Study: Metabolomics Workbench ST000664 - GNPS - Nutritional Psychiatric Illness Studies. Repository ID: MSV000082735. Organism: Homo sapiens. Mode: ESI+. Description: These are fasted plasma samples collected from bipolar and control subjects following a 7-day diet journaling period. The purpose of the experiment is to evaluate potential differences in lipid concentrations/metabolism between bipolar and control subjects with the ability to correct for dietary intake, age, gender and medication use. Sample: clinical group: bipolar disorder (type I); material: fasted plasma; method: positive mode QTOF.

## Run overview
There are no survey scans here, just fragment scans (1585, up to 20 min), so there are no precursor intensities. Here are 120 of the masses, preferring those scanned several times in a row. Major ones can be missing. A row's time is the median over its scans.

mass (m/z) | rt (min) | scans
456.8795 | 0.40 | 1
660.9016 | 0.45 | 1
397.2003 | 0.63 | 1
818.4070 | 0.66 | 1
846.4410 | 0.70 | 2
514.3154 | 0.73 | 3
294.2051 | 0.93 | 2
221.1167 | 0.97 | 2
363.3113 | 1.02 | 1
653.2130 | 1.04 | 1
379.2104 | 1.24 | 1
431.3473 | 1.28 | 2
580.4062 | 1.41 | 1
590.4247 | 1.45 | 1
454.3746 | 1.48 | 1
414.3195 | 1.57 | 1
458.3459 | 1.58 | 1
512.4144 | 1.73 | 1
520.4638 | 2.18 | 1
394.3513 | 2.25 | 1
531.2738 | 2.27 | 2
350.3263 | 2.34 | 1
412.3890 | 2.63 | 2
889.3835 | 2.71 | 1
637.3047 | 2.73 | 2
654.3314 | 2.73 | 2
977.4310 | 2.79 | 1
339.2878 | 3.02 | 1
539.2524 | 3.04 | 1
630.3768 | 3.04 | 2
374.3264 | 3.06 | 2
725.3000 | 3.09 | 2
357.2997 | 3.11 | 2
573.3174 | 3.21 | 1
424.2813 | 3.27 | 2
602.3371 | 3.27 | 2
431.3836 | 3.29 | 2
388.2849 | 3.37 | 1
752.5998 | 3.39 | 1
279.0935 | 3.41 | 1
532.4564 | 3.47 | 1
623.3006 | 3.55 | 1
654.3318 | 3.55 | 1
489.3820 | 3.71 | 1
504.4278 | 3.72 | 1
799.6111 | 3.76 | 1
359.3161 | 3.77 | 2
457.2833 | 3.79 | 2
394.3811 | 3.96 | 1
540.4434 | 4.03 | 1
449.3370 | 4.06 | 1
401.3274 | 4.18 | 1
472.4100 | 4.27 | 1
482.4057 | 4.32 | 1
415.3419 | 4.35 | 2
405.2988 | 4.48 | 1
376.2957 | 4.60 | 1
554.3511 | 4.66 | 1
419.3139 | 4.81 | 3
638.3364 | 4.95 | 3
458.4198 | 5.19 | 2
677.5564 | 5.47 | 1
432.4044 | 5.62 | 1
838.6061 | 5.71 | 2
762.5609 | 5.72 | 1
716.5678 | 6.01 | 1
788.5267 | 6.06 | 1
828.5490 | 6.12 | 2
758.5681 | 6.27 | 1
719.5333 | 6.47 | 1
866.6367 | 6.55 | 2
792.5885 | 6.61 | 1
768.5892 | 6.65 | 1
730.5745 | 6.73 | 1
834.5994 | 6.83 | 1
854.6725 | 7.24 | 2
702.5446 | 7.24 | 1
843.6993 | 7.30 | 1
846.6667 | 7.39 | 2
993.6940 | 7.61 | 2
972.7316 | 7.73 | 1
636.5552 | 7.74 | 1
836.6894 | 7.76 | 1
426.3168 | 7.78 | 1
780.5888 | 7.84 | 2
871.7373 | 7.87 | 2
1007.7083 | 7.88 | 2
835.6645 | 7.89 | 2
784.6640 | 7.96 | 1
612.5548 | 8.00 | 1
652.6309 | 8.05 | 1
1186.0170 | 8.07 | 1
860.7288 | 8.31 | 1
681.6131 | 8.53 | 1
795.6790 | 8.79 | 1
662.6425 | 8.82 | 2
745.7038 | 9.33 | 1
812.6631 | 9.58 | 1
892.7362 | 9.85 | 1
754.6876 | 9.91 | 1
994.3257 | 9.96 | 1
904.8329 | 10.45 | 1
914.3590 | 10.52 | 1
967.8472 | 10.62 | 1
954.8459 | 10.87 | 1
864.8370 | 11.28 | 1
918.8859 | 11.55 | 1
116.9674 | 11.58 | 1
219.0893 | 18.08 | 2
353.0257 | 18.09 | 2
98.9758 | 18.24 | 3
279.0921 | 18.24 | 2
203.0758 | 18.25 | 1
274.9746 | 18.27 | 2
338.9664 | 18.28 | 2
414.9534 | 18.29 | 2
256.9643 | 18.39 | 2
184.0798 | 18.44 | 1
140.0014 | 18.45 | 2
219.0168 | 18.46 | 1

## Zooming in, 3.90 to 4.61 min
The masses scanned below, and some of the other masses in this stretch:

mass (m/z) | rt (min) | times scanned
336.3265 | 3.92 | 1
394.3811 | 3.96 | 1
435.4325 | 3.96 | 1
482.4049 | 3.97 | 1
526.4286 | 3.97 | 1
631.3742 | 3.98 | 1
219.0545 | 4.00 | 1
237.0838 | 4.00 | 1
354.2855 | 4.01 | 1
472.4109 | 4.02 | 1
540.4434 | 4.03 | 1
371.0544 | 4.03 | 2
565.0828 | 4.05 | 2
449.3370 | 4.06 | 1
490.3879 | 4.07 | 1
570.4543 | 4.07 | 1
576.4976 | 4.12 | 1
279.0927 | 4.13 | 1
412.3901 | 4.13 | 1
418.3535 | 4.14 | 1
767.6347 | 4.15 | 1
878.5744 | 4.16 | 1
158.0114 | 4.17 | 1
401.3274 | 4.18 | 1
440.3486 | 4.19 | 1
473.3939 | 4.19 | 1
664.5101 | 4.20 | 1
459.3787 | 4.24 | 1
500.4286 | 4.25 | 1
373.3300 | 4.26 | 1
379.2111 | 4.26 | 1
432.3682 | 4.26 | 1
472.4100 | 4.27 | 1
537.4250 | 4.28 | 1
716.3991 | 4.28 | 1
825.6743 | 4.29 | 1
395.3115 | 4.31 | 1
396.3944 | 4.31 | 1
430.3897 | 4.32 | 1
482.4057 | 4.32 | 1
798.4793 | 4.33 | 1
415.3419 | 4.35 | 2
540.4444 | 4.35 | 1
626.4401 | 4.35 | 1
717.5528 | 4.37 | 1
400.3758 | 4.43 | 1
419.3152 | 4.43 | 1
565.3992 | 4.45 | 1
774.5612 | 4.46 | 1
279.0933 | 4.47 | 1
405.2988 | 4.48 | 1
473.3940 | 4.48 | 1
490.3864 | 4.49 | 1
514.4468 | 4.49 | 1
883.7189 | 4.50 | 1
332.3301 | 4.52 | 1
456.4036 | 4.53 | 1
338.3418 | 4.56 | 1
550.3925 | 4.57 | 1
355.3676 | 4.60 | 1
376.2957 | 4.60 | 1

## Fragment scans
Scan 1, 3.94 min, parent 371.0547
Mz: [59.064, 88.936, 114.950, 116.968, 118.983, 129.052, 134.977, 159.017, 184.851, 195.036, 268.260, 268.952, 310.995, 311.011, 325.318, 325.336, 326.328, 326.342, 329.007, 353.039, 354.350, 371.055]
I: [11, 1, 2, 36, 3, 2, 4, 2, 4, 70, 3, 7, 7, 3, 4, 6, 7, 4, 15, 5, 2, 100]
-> Likely metal adduct ion.

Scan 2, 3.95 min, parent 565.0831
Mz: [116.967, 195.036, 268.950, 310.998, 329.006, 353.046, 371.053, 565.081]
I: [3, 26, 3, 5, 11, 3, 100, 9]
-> Formula candidates: C16H27N2O16P2+, score 0.12. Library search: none.

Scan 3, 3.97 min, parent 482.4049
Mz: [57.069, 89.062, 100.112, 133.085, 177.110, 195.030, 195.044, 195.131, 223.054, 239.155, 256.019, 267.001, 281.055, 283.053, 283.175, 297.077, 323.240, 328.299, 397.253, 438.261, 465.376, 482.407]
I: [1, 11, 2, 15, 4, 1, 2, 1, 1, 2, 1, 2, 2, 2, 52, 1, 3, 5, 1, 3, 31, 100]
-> The ion is C25H56NO7+. This scan alone may not settle the call.

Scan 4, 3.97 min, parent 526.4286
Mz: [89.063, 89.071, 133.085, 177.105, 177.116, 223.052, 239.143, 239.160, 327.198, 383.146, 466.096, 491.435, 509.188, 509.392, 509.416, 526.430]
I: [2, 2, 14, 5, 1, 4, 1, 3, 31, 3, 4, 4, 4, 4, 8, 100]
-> The ion is C27H60NO8+. This scan alone may not settle the call.

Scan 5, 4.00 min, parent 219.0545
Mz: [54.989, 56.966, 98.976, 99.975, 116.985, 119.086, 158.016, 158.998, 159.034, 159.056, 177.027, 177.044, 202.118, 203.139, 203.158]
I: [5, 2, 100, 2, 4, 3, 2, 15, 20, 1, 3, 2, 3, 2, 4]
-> Likely metal adduct ion.

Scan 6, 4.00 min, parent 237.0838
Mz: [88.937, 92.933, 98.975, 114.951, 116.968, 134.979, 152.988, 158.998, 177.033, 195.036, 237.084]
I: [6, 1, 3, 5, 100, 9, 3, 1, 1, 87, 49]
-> Likely inorganic or metal-containing ion.

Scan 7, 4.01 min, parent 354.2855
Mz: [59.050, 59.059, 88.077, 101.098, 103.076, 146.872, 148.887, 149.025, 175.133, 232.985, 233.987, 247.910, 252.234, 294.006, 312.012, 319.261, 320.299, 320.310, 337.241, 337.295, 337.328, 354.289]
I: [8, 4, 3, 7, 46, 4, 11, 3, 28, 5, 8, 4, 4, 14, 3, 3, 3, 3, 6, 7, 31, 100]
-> By mass alone: 103.076 C5H11O2+, 88.077 C4H10NO+, 59.050 C3H7O+. No confident formula. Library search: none.

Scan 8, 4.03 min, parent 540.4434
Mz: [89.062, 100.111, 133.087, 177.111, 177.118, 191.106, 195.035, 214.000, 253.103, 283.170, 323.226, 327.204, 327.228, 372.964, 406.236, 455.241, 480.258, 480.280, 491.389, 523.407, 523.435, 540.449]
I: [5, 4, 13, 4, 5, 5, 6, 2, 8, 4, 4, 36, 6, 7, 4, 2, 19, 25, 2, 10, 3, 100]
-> Tentative composition C28H62NO8+. This scan alone may not settle the call.

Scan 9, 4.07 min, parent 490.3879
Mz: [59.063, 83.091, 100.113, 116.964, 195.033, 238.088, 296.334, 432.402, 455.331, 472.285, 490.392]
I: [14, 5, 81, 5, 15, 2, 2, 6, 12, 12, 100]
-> Ion C30H52NO4+, likely [M+H]+ of C30H51NO4; structure open. This scan alone may not settle the call.
Annotated peaks: 100.113 = C6H14N+; 490.392 = C30H52NO4+ (precursor)

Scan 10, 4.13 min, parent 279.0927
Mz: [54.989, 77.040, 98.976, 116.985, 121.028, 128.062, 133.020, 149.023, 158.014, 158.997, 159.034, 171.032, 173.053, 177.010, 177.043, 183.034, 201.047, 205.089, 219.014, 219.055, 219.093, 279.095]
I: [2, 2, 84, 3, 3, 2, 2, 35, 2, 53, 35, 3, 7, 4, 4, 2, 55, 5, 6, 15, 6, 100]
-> The ion is C18H16OP+.

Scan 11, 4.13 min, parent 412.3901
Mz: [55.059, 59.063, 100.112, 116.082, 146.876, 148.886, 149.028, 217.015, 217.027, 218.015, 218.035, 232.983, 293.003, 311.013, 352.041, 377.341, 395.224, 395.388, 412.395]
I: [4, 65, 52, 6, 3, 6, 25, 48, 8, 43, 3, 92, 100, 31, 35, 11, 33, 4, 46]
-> By mass alone: 116.082 C4H10N3O+, 100.112 C6H14N+. No confident formula. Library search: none.

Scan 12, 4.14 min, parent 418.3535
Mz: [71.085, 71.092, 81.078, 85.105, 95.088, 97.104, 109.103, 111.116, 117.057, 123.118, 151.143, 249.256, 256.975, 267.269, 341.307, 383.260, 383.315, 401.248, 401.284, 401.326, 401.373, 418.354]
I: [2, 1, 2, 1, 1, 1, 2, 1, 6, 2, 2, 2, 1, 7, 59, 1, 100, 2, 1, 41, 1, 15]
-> Ion C23H48NO5+, likely [M+NH4]+ of C23H44O5; structure open. Likely class: Glycerolipids.
Annotated peaks: 267.269 = C18H35O+; 341.307 = C21H41O3+ loss of C2H7NO2; 383.315 = C23H43O4+ loss of H2O + NH3; 401.326 = C23H45O5+ loss of NH3; 418.354 = C23H48NO5+ (precursor)

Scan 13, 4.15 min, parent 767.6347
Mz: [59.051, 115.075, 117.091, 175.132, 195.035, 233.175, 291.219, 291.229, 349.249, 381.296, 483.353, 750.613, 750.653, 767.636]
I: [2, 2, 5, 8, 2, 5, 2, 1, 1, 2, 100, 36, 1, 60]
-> Tentative composition C44H88NaO8+. Another ion of the same compound would help confirm this. Some main peaks are unassigned, so the spectrum may be mixed.

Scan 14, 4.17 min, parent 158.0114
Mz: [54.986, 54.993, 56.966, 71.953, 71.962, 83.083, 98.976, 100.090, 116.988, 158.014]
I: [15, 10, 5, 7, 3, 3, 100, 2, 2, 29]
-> Likely inorganic or metal-containing ion.

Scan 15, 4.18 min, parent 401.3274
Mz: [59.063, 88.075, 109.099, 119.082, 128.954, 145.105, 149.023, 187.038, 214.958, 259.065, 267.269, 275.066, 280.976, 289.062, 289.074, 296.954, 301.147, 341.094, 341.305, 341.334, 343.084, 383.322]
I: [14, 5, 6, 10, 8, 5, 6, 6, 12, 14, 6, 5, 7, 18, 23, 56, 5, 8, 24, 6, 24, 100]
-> Elutes with scan 12, and the two masses fit one molecule, C23H44O5, as [M+NH4]+ there and [M+H]+ here. That would make the ion C23H45O5+.

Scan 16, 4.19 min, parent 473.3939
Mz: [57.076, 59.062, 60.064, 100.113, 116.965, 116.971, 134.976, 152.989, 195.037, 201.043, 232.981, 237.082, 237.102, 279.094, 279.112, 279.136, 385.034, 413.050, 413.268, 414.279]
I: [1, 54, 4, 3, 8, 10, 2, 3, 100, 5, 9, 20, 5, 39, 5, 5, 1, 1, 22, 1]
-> Tentative composition C26H53N2O5+. Another ion of the same compound would help confirm this.

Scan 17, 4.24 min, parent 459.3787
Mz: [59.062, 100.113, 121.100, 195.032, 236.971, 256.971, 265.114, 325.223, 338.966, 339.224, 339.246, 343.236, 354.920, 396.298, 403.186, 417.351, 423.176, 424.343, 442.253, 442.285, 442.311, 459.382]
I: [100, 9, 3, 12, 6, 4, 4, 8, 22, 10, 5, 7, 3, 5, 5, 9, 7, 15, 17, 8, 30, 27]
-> Tentative composition C25H51N2O5+. Another ion of the same compound would help confirm this.

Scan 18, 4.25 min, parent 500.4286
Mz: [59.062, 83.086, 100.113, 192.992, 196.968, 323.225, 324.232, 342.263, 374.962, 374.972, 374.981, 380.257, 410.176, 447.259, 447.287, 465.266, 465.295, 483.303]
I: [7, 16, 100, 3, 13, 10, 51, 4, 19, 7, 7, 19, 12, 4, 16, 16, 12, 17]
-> By mass alone: 100.113 C6H14N+, 83.086 C6H11+, 59.062 C2H7N2+. No confident formula. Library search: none.

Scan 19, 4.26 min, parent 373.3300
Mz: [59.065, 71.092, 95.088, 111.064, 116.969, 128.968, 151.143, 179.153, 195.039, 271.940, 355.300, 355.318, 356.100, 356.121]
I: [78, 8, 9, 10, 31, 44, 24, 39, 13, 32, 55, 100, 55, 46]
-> The ion is C22H45O4+. This scan alone may not settle the call.

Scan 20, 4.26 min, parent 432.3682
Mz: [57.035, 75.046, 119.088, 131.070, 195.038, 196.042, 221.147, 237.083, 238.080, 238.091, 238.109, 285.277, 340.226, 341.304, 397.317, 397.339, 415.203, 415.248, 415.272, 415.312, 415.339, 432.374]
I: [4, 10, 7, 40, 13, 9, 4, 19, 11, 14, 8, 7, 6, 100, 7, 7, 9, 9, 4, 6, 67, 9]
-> Ion C24H50NO5+, likely [M+NH4]+ of C24H46O5; structure open. This scan alone may not settle the call.
Annotated peaks: 57.035 = C3H5O+; 131.070 = C6H11O3+; 341.304 = C21H41O3+ loss of C3H9NO2; 432.374 = C24H50NO5+ (precursor)

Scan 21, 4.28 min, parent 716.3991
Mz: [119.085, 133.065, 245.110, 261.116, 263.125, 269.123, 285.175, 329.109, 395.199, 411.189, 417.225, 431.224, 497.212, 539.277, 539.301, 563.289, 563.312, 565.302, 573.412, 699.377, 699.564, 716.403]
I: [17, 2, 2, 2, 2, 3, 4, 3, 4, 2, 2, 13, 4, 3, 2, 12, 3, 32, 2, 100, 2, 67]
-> Precursor loses NH3 to 699.377. By mass alone: 119.085 C9H11+. No confident formula. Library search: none.

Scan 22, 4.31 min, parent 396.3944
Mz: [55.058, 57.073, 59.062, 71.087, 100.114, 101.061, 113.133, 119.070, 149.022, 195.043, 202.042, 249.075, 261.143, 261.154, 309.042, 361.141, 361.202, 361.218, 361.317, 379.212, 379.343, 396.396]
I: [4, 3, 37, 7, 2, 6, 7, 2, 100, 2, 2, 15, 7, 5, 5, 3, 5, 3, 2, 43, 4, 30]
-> By mass alone: 113.133 C8H17+, 101.061 C5H9O2+, 71.087 C5H11+. No confident formula. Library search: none.

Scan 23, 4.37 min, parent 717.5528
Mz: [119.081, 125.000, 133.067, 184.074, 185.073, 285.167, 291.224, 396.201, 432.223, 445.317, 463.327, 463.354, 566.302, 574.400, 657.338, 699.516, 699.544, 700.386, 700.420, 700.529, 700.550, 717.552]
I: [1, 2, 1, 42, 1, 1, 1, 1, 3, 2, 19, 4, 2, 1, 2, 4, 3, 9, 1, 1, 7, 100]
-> Ion C39H78N2O7P+, likely [M+H]+ of C39H77N2O7P; structure open. This scan alone may not settle the call.
Annotated peaks: 125.000 = C2H6O4P+; 184.074 = C5H15NO4P+; 463.354 = C25H52O5P+; 699.544 = C39H76N2O6P+ loss of H2O; 717.552 = C39H78N2O7P+ (precursor)

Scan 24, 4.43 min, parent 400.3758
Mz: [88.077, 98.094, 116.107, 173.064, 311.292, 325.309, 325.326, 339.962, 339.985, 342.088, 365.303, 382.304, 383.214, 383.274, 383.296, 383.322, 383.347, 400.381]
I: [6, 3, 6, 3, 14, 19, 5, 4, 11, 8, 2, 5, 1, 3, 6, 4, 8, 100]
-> Tentative composition C24H50NO3+. This scan alone may not settle the call.

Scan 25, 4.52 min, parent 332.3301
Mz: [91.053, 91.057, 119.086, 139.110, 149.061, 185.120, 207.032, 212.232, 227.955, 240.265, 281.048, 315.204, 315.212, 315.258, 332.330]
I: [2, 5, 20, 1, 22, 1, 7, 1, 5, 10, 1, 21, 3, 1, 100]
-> Tentative composition C23H42N+. This spectrum alone may not be enough to confirm it.

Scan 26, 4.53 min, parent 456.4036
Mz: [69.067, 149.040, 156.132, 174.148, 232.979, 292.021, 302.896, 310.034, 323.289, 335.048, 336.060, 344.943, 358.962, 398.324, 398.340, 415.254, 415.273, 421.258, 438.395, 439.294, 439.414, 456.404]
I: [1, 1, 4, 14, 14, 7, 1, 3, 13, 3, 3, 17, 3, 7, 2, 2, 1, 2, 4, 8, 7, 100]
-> Tentative composition C27H54NO4+.

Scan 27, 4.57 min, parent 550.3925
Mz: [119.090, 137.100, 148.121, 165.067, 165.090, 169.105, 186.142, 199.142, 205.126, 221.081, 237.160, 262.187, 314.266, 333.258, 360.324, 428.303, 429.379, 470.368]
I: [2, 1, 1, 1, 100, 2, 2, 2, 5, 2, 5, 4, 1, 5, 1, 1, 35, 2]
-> Tentative composition C32H56NO4S+. This scan alone may not settle the call.

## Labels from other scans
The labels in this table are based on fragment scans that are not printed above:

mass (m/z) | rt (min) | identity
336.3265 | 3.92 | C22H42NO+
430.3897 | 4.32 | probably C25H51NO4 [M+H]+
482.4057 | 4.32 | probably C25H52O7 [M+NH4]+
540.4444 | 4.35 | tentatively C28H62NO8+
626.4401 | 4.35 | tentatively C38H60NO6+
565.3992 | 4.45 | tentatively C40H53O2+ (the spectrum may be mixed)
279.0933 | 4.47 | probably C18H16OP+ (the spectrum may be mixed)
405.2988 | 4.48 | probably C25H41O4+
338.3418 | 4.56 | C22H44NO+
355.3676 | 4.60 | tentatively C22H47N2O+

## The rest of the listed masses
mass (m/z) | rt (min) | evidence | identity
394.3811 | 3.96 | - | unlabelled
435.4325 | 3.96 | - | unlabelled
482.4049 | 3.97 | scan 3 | probably C25H56NO7+
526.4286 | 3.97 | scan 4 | probably C27H60NO8+
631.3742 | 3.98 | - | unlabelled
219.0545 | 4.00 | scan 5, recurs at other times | probably a metal adduct ion (perhaps background, or a peak's tail)
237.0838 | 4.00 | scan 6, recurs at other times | probably an inorganic or metal-containing ion (perhaps background, or a peak's tail)
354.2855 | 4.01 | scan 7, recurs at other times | unlabelled (perhaps background, or a peak's tail)
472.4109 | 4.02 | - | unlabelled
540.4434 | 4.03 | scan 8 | tentatively C28H62NO8+
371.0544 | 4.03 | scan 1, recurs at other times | probably a metal adduct ion (perhaps background, or a peak's tail)
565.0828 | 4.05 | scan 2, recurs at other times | unlabelled (perhaps background, or a peak's tail)
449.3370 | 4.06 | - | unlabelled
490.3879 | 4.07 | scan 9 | probably C30H51NO4 [M+H]+
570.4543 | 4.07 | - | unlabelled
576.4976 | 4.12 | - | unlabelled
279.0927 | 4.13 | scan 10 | probably C18H16OP+
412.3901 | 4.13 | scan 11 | unlabelled
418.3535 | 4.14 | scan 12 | probably C23H44O5 [M+NH4]+
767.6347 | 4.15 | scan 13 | tentatively C44H88NaO8+ (the spectrum may be mixed)
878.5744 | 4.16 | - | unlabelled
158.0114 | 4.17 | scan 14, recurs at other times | probably an inorganic or metal-containing ion (perhaps background, or a peak's tail)
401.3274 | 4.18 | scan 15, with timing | probably [M+H]+ of the molecule that gives 418.3535 (C23H44O5)
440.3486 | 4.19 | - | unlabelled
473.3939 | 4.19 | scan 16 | tentatively C26H53N2O5+
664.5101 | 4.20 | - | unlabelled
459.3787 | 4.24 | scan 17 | tentatively C25H51N2O5+
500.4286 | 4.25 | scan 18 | unlabelled
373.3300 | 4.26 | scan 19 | probably C22H45O4+
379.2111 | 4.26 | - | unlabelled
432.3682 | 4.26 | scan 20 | probably C24H46O5 [M+NH4]+
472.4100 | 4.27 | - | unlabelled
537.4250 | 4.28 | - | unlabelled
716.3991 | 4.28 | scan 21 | unlabelled
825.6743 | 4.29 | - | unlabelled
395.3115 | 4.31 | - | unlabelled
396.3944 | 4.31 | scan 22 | unlabelled
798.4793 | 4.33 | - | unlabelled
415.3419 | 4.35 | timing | probably [M+H]+ of the molecule that gives 432.3682 (C24H46O5)
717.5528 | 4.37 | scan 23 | probably C39H77N2O7P [M+H]+
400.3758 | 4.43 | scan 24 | tentatively C24H50NO3+
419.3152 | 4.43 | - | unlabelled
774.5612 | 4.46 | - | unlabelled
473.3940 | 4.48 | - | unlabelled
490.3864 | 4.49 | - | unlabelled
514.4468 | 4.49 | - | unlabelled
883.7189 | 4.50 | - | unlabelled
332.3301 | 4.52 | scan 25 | tentatively C23H42N+
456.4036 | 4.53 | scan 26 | tentatively C27H54NO4+
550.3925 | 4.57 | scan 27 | tentatively C32H56NO4S+
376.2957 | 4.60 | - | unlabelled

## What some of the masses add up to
- At 4.14 min, 2 masses probably come from one molecule, C23H44O5: 418.3535 [M+NH4]+ and 401.3274 [M+H]+.
- At 4.26 min, 2 masses probably come from one molecule, C24H46O5: 432.3682 [M+NH4]+ and 415.3419 [M+H]+.